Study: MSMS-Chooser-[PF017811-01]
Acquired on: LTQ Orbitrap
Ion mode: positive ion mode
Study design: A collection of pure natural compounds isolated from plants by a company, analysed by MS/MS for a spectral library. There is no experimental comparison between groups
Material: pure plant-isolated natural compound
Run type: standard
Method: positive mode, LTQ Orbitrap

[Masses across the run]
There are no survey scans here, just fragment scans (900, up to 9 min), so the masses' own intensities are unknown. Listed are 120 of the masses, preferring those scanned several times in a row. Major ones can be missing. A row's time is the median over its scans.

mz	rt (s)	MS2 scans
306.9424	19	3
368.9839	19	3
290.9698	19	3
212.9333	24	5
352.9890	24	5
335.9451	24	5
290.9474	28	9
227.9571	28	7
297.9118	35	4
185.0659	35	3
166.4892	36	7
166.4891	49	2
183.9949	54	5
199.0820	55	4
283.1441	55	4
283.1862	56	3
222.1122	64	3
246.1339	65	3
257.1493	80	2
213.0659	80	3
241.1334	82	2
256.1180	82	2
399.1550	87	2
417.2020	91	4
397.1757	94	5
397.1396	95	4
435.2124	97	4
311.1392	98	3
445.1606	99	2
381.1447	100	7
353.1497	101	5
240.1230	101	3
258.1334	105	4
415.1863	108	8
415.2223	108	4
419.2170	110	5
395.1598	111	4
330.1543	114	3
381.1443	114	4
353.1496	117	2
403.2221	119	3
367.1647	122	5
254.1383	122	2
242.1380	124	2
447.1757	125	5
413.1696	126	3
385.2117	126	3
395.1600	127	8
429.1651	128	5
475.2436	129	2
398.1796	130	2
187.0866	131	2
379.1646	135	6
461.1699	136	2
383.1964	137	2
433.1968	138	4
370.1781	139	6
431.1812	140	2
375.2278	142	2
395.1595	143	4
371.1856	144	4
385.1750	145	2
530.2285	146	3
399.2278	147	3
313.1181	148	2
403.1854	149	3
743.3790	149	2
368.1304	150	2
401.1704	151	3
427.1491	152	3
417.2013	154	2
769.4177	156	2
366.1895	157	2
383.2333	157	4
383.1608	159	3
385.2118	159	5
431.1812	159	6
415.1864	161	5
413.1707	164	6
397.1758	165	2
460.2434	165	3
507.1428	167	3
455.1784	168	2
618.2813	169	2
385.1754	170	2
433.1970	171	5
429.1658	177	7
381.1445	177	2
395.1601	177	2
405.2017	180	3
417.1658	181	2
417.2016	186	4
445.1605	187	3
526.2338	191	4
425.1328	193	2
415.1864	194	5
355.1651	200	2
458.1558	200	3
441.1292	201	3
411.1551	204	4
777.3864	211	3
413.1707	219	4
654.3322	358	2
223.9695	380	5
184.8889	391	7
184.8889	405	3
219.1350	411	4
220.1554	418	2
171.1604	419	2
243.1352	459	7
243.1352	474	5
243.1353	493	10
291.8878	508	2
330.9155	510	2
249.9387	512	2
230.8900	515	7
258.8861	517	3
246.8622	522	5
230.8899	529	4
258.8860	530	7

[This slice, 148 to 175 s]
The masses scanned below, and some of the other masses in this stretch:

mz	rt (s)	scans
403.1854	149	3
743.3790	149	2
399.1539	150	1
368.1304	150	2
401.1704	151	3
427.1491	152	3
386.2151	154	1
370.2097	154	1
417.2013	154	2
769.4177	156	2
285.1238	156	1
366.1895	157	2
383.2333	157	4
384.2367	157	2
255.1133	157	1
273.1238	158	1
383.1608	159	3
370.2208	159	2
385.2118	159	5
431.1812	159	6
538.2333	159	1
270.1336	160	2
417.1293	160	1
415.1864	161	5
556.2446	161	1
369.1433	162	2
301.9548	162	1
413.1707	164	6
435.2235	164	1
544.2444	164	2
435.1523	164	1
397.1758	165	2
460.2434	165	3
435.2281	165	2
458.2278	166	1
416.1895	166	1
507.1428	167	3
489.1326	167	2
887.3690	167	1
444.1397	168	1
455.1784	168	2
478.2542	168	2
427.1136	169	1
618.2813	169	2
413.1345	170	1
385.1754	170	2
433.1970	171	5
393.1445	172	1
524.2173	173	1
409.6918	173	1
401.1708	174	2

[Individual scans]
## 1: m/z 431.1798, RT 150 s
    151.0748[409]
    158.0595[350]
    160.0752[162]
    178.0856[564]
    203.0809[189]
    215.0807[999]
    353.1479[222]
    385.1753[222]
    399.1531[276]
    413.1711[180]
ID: Best ion formula, uncertain: C22H27N2O7+. Estimated probability 0.54.
Peak assignments: 151.0748: C9H11O2+; 158.0595: C10H8NO+; 160.0752: C10H10NO+; 178.0856: C10H12NO2+; 203.0809: C11H11N2O2+; 215.0807: C12H11N2O2+; 353.1479: C20H21N2O4+ (loss of C2H6O3); 385.1753: C21H25N2O5+ (loss of CH2O2); 399.1531: C21H23N2O6+ (loss of CH4O); 413.1711: C22H25N2O6+ (loss of H2O)

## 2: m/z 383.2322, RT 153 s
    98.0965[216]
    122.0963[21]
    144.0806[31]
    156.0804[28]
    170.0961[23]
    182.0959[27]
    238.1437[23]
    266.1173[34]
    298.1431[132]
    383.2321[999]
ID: Ion C23H31N2O3+, likely [M+H]+ of C23H30N2O3; structure open. Estimated probability 0.82.
Peak assignments: 98.0965: C6H12N+; 122.0963: C8H12N+; 144.0806: C10H10N+; 156.0804: C11H10N+; 170.0961: C12H12N+; 182.0959: C13H12N+; 238.1437: C13H20NO3+ (loss of C10H11N); 266.1173: C17H16NO2+ (loss of C6H15NO); 298.1431: C18H20NO3+ (loss of C5H11N); 383.2321: C23H31N2O3+ (precursor)

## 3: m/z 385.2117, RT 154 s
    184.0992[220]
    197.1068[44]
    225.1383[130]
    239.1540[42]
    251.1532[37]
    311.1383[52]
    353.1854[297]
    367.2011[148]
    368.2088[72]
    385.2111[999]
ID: The ion is C22H29N2O4+. Estimated probability 1.00. Class: Corynanthean-type alkaloids.
Peak assignments: 184.0992: C12H12N2+•; 197.1068: C13H13N2+ (loss of C9H16O4); 225.1383: C15H17N2+ (loss of C7H12O4); 239.1540: C16H19N2+ (loss of C6H10O4); 251.1532: C17H19N2+ (loss of C5H10O4); 311.1383: C18H19N2O3+ (loss of C4H10O); 353.1854: C21H25N2O3+ (loss of CH4O); 367.2011: C22H27N2O3+ (loss of H2O); 368.2088: C22H28N2O3+•; 385.2111: C22H29N2O4+ (precursor)

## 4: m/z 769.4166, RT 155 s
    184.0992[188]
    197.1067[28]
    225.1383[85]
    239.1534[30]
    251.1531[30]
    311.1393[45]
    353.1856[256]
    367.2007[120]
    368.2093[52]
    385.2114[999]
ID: Best ion formula, uncertain: C44H57N4O8+. Estimated probability 0.67.
Peak assignments: 184.0992: C12H12N2+•; 225.1383: C15H17N2+; 311.1393: C18H19N2O3+; 353.1856: C21H25N2O3+; 367.2007: C22H27N2O3+; 385.2114: C22H29N2O4+

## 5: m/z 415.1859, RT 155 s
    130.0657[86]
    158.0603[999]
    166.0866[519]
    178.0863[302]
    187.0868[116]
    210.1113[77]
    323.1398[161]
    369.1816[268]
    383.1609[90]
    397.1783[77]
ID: Ion C22H27N2O6+, likely [M+H]+ of C22H26N2O6; structure open. Estimated probability 0.99.
Peak assignments: 130.0657: C9H8N+; 158.0603: C10H8NO+; 166.0866: C9H12NO2+; 178.0863: C10H12NO2+; 187.0868: C11H11N2O+; 210.1113: C11H16NO3+; 323.1398: C19H19N2O3+ (loss of C3H8O3); 369.1816: C21H25N2O4+ (loss of CH2O2); 383.1609: C21H23N2O5+ (loss of CH4O)

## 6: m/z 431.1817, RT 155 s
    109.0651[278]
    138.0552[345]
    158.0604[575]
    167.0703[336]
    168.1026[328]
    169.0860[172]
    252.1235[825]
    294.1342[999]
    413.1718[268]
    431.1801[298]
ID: Best ion formula, uncertain: C22H27N2O7+. Estimated probability 0.75.
Peak assignments: 109.0651: C7H9O+; 138.0552: C7H8NO2+; 158.0604: C10H8NO+; 167.0703: C9H11O3+; 168.1026: C9H14NO2+; 169.0860: C9H13O3+; 252.1235: C13H18NO4+ (loss of C9H9NO3); 294.1342: C15H20NO5+ (loss of C7H7NO2); 413.1718: C22H25N2O6+ (loss of H2O); 431.1801: C22H27N2O7+ (precursor)

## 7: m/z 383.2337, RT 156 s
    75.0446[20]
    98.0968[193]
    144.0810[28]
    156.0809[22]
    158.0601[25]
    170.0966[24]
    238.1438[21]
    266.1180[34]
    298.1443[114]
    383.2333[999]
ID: Ion C23H31N2O3+, likely [M+H]+ of C23H30N2O3; structure open. Estimated probability 0.82.
Peak assignments: 75.0446: C3H7O2+; 98.0968: C6H12N+; 144.0810: C10H10N+; 156.0809: C11H10N+; 158.0601: C10H8NO+; 170.0966: C12H12N+; 238.1438: C13H20NO3+ (loss of C10H11N); 266.1180: C17H16NO2+ (loss of C6H15NO); 298.1443: C18H20NO3+ (loss of C5H11N); 383.2333: C23H31N2O3+ (precursor)

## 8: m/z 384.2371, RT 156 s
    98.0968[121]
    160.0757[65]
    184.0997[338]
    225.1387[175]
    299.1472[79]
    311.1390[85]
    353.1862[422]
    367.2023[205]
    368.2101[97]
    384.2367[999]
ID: Best ion formula, uncertain: C23H31N2O3+. The selected precursor is its M+1 isotope peak. Estimated probability 0.84.

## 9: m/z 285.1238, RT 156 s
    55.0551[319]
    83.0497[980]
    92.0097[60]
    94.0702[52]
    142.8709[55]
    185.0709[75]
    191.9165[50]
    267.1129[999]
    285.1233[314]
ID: The ion is C16H17N2O3+. Estimated probability 0.95.
Peak assignments: 55.0551: C4H7+; 83.0497: C5H7O+; 185.0709: C11H9N2O+ (loss of C5H8O2); 267.1129: C16H15N2O2+ (loss of H2O); 285.1233: C16H17N2O3+ (precursor)

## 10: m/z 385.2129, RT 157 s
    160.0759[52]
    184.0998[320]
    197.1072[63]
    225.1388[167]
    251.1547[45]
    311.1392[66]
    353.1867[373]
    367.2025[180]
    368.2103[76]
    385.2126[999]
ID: The ion is C22H29N2O4+. Estimated probability 1.00. Class: Corynanthean-type alkaloids.
Peak assignments: 160.0759: C10H10NO+; 184.0998: C12H12N2+•; 197.1072: C13H13N2+ (loss of C9H16O4); 225.1388: C15H17N2+ (loss of C7H12O4); 251.1547: C17H19N2+ (loss of C5H10O4); 311.1392: C18H19N2O3+ (loss of C4H10O); 353.1867: C21H25N2O3+ (loss of CH4O); 367.2025: C22H27N2O3+ (loss of H2O); 368.2103: C22H28N2O3+•; 385.2126: C22H29N2O4+ (precursor)

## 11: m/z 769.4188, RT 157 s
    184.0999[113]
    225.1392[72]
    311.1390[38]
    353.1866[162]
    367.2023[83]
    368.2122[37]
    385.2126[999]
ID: Best ion formula, uncertain: C44H57N4O8+. Estimated probability 0.67.
Peak assignments: 184.0999: C12H12N2+•; 225.1392: C15H17N2+; 353.1866: C21H25N2O3+; 367.2023: C22H27N2O3+; 385.2126: C22H29N2O4+

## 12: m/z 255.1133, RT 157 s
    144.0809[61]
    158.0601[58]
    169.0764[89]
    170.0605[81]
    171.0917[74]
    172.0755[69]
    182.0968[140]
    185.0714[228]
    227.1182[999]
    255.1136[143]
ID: Ion C15H15N2O2+, likely [M+H]+ of C15H14N2O2; structure open. Estimated probability 0.77.
Peak assignments: 144.0809: C10H10N+ (loss of C5H5NO2); 158.0601: C10H8NO+ (loss of C5H7NO); 169.0764: C11H9N2+ (loss of C4H6O2); 170.0605: C11H8NO+ (loss of C4H7NO); 171.0917: C11H11N2+ (loss of C4H4O2); 172.0755: C11H10NO+ (loss of C4H5NO); 182.0968: C13H12N+ (loss of C2H3NO2); 185.0714: C11H9N2O+ (loss of C4H6O); 227.1182: C14H15N2O+ (loss of CO); 255.1136: C15H15N2O2+ (precursor)

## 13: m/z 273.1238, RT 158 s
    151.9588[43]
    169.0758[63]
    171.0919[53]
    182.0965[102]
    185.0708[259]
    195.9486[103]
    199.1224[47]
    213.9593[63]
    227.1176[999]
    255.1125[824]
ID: Ion C15H17N2O3+, likely [M+H]+ of C15H16N2O3; structure open. Estimated probability 0.92.
Peak assignments: 169.0758: C11H9N2+ (loss of C4H8O3); 171.0919: C11H11N2+ (loss of C4H6O3); 182.0965: C13H12N+ (loss of C2H5NO3); 185.0708: C11H9N2O+ (loss of C4H8O2); 199.1224: C13H15N2+ (loss of C2H2O3); 227.1176: C14H15N2O+ (loss of CH2O2); 255.1125: C15H15N2O2+ (loss of H2O)
Ranked candidates for C15H16N2O3 [M+H]+: 0.06 O=C(O)CCC1C(=O)NCCc2c[nH]c3cccc1c23; 0.04 2-ethyl-3-imino-5-(1H-indol-3-yl)-4-oxopentanoic acid, CCC(C(=N)C(=O)Cc1c[nH]c2ccccc12)C(=O)O; 0.04 3-(1H-indol-3-yl)-2-(2-oxopyrrolidin-1-yl)propanoic acid, O=C(O)C(Cc1c[nH]c2ccccc12)N1CCCC1=O; 0.04 O=C(O)C1CC2c3ccccc3NC2C2CCC(=O)N12; 0.82 not listed

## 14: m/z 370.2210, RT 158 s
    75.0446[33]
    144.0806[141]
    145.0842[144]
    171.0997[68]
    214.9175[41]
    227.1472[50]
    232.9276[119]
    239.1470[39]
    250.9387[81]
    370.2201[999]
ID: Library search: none. Formula: undetermined. Small ions: 144.0806 C10H10N+, 75.0446 C3H7O2+.

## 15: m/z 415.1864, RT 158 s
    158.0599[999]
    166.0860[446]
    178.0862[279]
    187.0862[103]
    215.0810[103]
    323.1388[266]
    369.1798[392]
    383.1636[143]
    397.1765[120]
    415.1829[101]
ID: The ion is C22H27N2O6+. Estimated probability 1.00.
Peak assignments: 158.0599: C10H8NO+; 166.0860: C9H12NO2+; 178.0862: C10H12NO2+; 187.0862: C11H11N2O+; 215.0810: C12H11N2O2+; 323.1388: C19H19N2O3+ (loss of C3H8O3); 369.1798: C21H25N2O4+ (loss of CH2O2); 397.1765: C22H25N2O5+ (loss of H2O); 415.1829: C22H27N2O6+ (precursor)

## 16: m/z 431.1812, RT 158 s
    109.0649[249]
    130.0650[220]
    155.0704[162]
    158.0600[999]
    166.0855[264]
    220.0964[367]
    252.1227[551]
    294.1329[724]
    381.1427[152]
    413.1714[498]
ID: Ion C22H27N2O7+, likely [M+H]+ of C22H26N2O7; structure open. Estimated probability 0.91.
Peak assignments: 109.0649: C7H9O+; 130.0650: C9H8N+; 155.0704: C8H11O3+; 158.0600: C10H8NO+; 166.0855: C9H12NO2+; 220.0964: C12H14NO3+; 252.1227: C13H18NO4+ (loss of C9H9NO3); 294.1329: C15H20NO5+ (loss of C7H7NO2); 381.1427: C21H21N2O5+; 413.1714: C22H25N2O6+ (loss of H2O)

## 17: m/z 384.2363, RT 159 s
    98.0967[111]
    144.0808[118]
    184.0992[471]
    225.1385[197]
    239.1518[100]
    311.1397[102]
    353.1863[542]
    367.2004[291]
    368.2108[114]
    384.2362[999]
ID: Ion C23H31N2O3+, likely [M+H]+ of C23H30N2O3; structure open. The selected precursor is its M+1 isotope peak. Estimated probability 0.76.

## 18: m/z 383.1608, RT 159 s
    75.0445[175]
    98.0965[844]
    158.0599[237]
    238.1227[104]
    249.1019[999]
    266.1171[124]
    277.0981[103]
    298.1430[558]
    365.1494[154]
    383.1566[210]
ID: Best ion formula, uncertain: C21H23N2O5+. Estimated probability 0.57.
Peak assignments: 75.0445: C3H7O2+; 98.0965: C6H12N+; 158.0599: C10H8NO+; 238.1227: C16H16NO+ (loss of C5H7NO4); 249.1019: C16H13N2O+ (loss of C5H10O4); 266.1171: C17H16NO2+ (loss of C4H7NO3); 277.0981: C17H13N2O2+ (loss of C4H10O3); 298.1430: C18H20NO3+ (loss of C3H3NO2); 365.1494: C21H21N2O4+ (loss of H2O); 383.1566: C21H23N2O5+ (precursor)

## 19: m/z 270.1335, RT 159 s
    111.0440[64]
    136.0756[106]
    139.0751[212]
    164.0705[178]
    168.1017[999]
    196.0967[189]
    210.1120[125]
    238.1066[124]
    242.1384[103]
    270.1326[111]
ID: Ion C13H20NO5+, likely [M+H]+ of C13H19NO5; structure open. Estimated probability 0.73.
Peak assignments: 111.0440: C6H7O2+ (loss of C7H13NO3); 136.0756: C8H10NO+ (loss of C5H10O4); 139.0751: C8H11O2+ (loss of C5H9NO3); 164.0705: C9H10NO2+ (loss of C4H10O3); 168.1017: C9H14NO2+ (loss of C4H6O3); 196.0967: C10H14NO3+ (loss of C3H6O2); 210.1120: C11H16NO3+ (loss of C2H4O2); 238.1066: C12H16NO4+ (loss of CH4O); 242.1384: C12H20NO4+ (loss of CO); 270.1326: C13H20NO5+ (precursor)

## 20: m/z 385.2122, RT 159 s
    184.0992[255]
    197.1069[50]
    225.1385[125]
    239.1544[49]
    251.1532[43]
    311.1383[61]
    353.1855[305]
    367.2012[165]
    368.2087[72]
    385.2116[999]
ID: The ion is C22H29N2O4+. Estimated probability 1.00. Class: Corynanthean-type alkaloids.
Peak assignments: 184.0992: C12H12N2+•; 197.1069: C13H13N2+ (loss of C9H16O4); 225.1385: C15H17N2+ (loss of C7H12O4); 239.1544: C16H19N2+ (loss of C6H10O4); 251.1532: C17H19N2+ (loss of C5H10O4); 311.1383: C18H19N2O3+ (loss of C4H10O); 353.1855: C21H25N2O3+ (loss of CH4O); 367.2012: C22H27N2O3+ (loss of H2O); 368.2087: C22H28N2O3+•; 385.2116: C22H29N2O4+ (precursor)

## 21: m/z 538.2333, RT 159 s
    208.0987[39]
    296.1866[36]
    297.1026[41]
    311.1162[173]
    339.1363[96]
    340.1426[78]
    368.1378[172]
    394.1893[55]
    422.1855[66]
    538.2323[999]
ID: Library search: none. Tentative formulas, best first: C32H32N3O5+ 0.10.

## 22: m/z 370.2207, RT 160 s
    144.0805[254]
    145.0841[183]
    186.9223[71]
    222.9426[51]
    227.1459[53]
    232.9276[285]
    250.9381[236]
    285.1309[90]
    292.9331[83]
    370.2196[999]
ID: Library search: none. Formula: undetermined. Small ions: 144.0805 C10H10N+.

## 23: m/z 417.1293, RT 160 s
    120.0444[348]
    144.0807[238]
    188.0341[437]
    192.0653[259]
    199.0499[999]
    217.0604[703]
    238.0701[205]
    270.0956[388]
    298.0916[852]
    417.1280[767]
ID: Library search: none. Tentative formulas, best first: C20H21N2O8+ 0.58. If right, neutral C20H20N2O8, [M+H]+. If C20H21N2O8+: peaks explained: 298.0916 C13H16NO7+, 238.0701 C11H12NO5+, 217.0604 C11H9N2O3+, 199.0499 C11H7N2O2+, 192.0653 C10H10NO3+, 188.0341 C10H6NO3+, 144.0807 C10H10N+, 120.0444 C7H6NO+.

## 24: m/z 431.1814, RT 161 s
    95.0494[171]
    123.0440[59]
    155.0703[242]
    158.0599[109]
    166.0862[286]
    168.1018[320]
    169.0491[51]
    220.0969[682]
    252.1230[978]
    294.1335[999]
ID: Ion C22H27N2O7+, likely [M+H]+ of C22H26N2O7; structure open. Estimated probability 0.93.
Peak assignments: 95.0494: C6H7O+; 123.0440: C7H7O2+; 155.0703: C8H11O3+; 158.0599: C10H8NO+; 166.0862: C9H12NO2+; 168.1018: C9H14NO2+; 169.0491: C8H9O4+; 220.0969: C12H14NO3+; 252.1230: C13H18NO4+ (loss of C9H9NO3); 294.1335: C15H20NO5+ (loss of C7H7NO2)

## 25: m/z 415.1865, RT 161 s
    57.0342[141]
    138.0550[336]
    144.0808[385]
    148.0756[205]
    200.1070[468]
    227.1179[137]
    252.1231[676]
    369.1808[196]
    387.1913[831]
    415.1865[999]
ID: The ion is C22H27N2O6+. Estimated probability 1.00.
Peak assignments: 57.0342: C3H5O+; 138.0550: C7H8NO2+; 144.0808: C10H10N+; 148.0756: C9H10NO+; 200.1070: C13H14NO+; 227.1179: C14H15N2O+ (loss of C8H12O5); 252.1231: C13H18NO4+ (loss of C9H9NO2); 369.1808: C21H25N2O4+ (loss of CH2O2); 387.1913: C21H27N2O5+ (loss of CO); 415.1865: C22H27N2O6+ (precursor)

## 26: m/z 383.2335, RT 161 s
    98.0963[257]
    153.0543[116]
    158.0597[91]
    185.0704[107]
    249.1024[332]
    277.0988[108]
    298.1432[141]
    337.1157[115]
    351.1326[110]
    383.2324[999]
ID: The ion is C23H31N2O3+. This scan alone may not settle the call.

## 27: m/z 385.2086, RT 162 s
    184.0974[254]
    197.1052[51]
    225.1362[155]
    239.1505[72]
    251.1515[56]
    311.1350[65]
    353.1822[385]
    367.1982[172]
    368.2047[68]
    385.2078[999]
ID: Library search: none. Tentative formulas, best first: C17H29N4O6+ 0.38. Losses from the precursor: H2O to 367.1982, CH4O to 353.1822, C6H10O4 to 239.1505.

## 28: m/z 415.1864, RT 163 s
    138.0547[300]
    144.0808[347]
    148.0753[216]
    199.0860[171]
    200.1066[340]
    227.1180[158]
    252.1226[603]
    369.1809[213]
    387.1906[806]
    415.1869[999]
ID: The ion is C22H27N2O6+. Estimated probability 1.00.
Peak assignments: 138.0547: C7H8NO2+; 144.0808: C10H10N+; 148.0753: C9H10NO+; 199.0860: C12H11N2O+; 200.1066: C13H14NO+; 227.1180: C14H15N2O+ (loss of C8H12O5); 252.1226: C13H18NO4+ (loss of C9H9NO2); 369.1809: C21H25N2O4+ (loss of CH2O2); 387.1906: C21H27N2O5+ (loss of CO); 415.1869: C22H27N2O6+ (precursor)

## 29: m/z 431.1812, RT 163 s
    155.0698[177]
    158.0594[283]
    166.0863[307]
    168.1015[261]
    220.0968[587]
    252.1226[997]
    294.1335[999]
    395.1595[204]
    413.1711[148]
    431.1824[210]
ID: Ion C22H27N2O7+, likely [M+H]+ of C22H26N2O7; structure open. Estimated probability 0.93.
Peak assignments: 155.0698: C8H11O3+; 158.0594: C10H8NO+; 166.0863: C9H12NO2+; 168.1015: C9H14NO2+; 220.0968: C12H14NO3+; 252.1226: C13H18NO4+ (loss of C9H9NO3); 294.1335: C15H20NO5+ (loss of C7H7NO2); 395.1595: C22H23N2O5+ (loss of 2 H2O); 413.1711: C22H25N2O6+ (loss of H2O); 431.1824: C22H27N2O7+ (precursor)

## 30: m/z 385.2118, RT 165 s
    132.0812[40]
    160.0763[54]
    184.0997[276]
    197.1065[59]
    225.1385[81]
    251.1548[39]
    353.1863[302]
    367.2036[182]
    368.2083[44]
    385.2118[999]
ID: The ion is C22H29N2O4+. Estimated probability 1.00. Class: Corynanthean-type alkaloids.
Peak assignments: 132.0812: C9H10N+; 160.0763: C10H10NO+; 184.0997: C12H12N2+•; 197.1065: C13H13N2+ (loss of C9H16O4); 225.1385: C15H17N2+ (loss of C7H12O4); 251.1548: C17H19N2+ (loss of C5H10O4); 353.1863: C21H25N2O3+ (loss of CH4O); 385.2118: C22H29N2O4+ (precursor)

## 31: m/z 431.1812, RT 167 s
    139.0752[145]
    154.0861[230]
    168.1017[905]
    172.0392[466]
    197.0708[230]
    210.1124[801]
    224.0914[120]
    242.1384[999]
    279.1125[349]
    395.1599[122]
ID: Ion C22H27N2O7+, likely [M+H]+ of C22H26N2O7; structure open. Estimated probability 0.96.
Peak assignments: 139.0752: C8H11O2+; 154.0861: C8H12NO2+; 168.1017: C9H14NO2+; 172.0392: C10H6NO2+; 197.0708: C12H9N2O+; 210.1124: C11H16NO3+; 224.0914: C11H14NO4+; 242.1384: C12H20NO4+ (loss of C10H7NO3); 279.1125: C17H15N2O2+ (loss of C5H12O5); 395.1599: C22H23N2O5+ (loss of 2 H2O)

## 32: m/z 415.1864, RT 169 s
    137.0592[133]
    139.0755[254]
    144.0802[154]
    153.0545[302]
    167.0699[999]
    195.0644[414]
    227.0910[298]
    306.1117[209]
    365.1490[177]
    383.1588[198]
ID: Ion C22H27N2O6+, likely [M+H]+ of C22H26N2O6; structure open. Estimated probability 0.91.
Peak assignments: 137.0592: C8H9O2+; 139.0755: C8H11O2+; 144.0802: C10H10N+; 153.0545: C8H9O3+; 167.0699: C9H11O3+; 195.0644: C10H11O4+; 227.0910: C11H15O5+ (loss of C11H12N2O); 306.1117: C19H16NO3+; 365.1490: C21H21N2O4+; 383.1588: C21H23N2O5+ (loss of CH4O)
Ranked candidates for C22H26N2O6 [M+H]+: 0.26 CCC(=O)C(CC1N(C=O)CCC12C(=O)Nc1ccccc12)C(=COC)C(=O)OC; 0.74 not listed

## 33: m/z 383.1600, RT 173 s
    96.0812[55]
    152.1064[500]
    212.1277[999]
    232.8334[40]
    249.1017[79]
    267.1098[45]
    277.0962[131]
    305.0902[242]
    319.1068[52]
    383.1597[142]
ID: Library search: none. Tentative formulas, best first: C13H27N4O7S+ 0.15. Small ions: 96.0812 C6H10N+.

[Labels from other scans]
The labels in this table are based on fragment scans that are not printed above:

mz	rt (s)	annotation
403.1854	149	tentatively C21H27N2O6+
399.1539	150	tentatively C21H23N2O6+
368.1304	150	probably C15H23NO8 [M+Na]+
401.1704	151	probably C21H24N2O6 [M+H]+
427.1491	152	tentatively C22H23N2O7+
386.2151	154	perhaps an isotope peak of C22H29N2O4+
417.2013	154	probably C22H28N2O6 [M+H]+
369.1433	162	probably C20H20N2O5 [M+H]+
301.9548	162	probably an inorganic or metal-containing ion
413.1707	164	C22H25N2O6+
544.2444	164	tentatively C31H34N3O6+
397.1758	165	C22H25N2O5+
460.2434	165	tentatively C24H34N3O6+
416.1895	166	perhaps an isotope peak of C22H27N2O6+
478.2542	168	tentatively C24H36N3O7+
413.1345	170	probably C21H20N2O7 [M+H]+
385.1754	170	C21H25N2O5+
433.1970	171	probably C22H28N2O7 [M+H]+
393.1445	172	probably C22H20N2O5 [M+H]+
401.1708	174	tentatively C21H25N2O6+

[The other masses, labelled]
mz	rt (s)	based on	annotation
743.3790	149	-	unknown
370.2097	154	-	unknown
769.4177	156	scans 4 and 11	tentatively C44H57N4O8+
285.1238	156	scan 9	C16H17N2O3+
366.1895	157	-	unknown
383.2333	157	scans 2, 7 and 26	probably C23H30N2O3 [M+H]+
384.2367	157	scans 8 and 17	perhaps an isotope peak of C23H31N2O3+
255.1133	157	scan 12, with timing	probably [M+H-H2O]+ of the molecule that gives 273.1238 (C15H16N2O3)
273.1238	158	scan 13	probably C15H16N2O3 [M+H]+
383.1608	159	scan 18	tentatively C21H23N2O5+
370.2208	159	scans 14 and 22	unknown
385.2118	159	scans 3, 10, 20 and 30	C22H29N2O4+
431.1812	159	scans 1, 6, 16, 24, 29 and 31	probably C22H26N2O7 [M+H]+
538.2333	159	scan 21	unknown
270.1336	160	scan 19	probably C13H19NO5 [M+H]+
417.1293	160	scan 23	unknown
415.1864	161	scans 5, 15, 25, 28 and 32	probably C22H26N2O6 [M+H]+
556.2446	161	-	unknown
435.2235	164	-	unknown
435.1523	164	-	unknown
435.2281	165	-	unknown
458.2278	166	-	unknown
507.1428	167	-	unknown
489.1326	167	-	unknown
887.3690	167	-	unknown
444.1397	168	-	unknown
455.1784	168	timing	probably [M+Na]+ of the molecule that gives 433.1970 (C22H28N2O7)
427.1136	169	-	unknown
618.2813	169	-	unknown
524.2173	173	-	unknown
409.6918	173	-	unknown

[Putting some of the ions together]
- At 158 s, 2 masses probably come from one molecule, C15H16N2O3: 273.1238 [M+H]+ and 255.1133 [M+H-H2O]+.
- At 171 s, 2 masses probably come from one molecule, C22H28N2O7: 433.1970 [M+H]+ and 455.1784 [M+Na]+.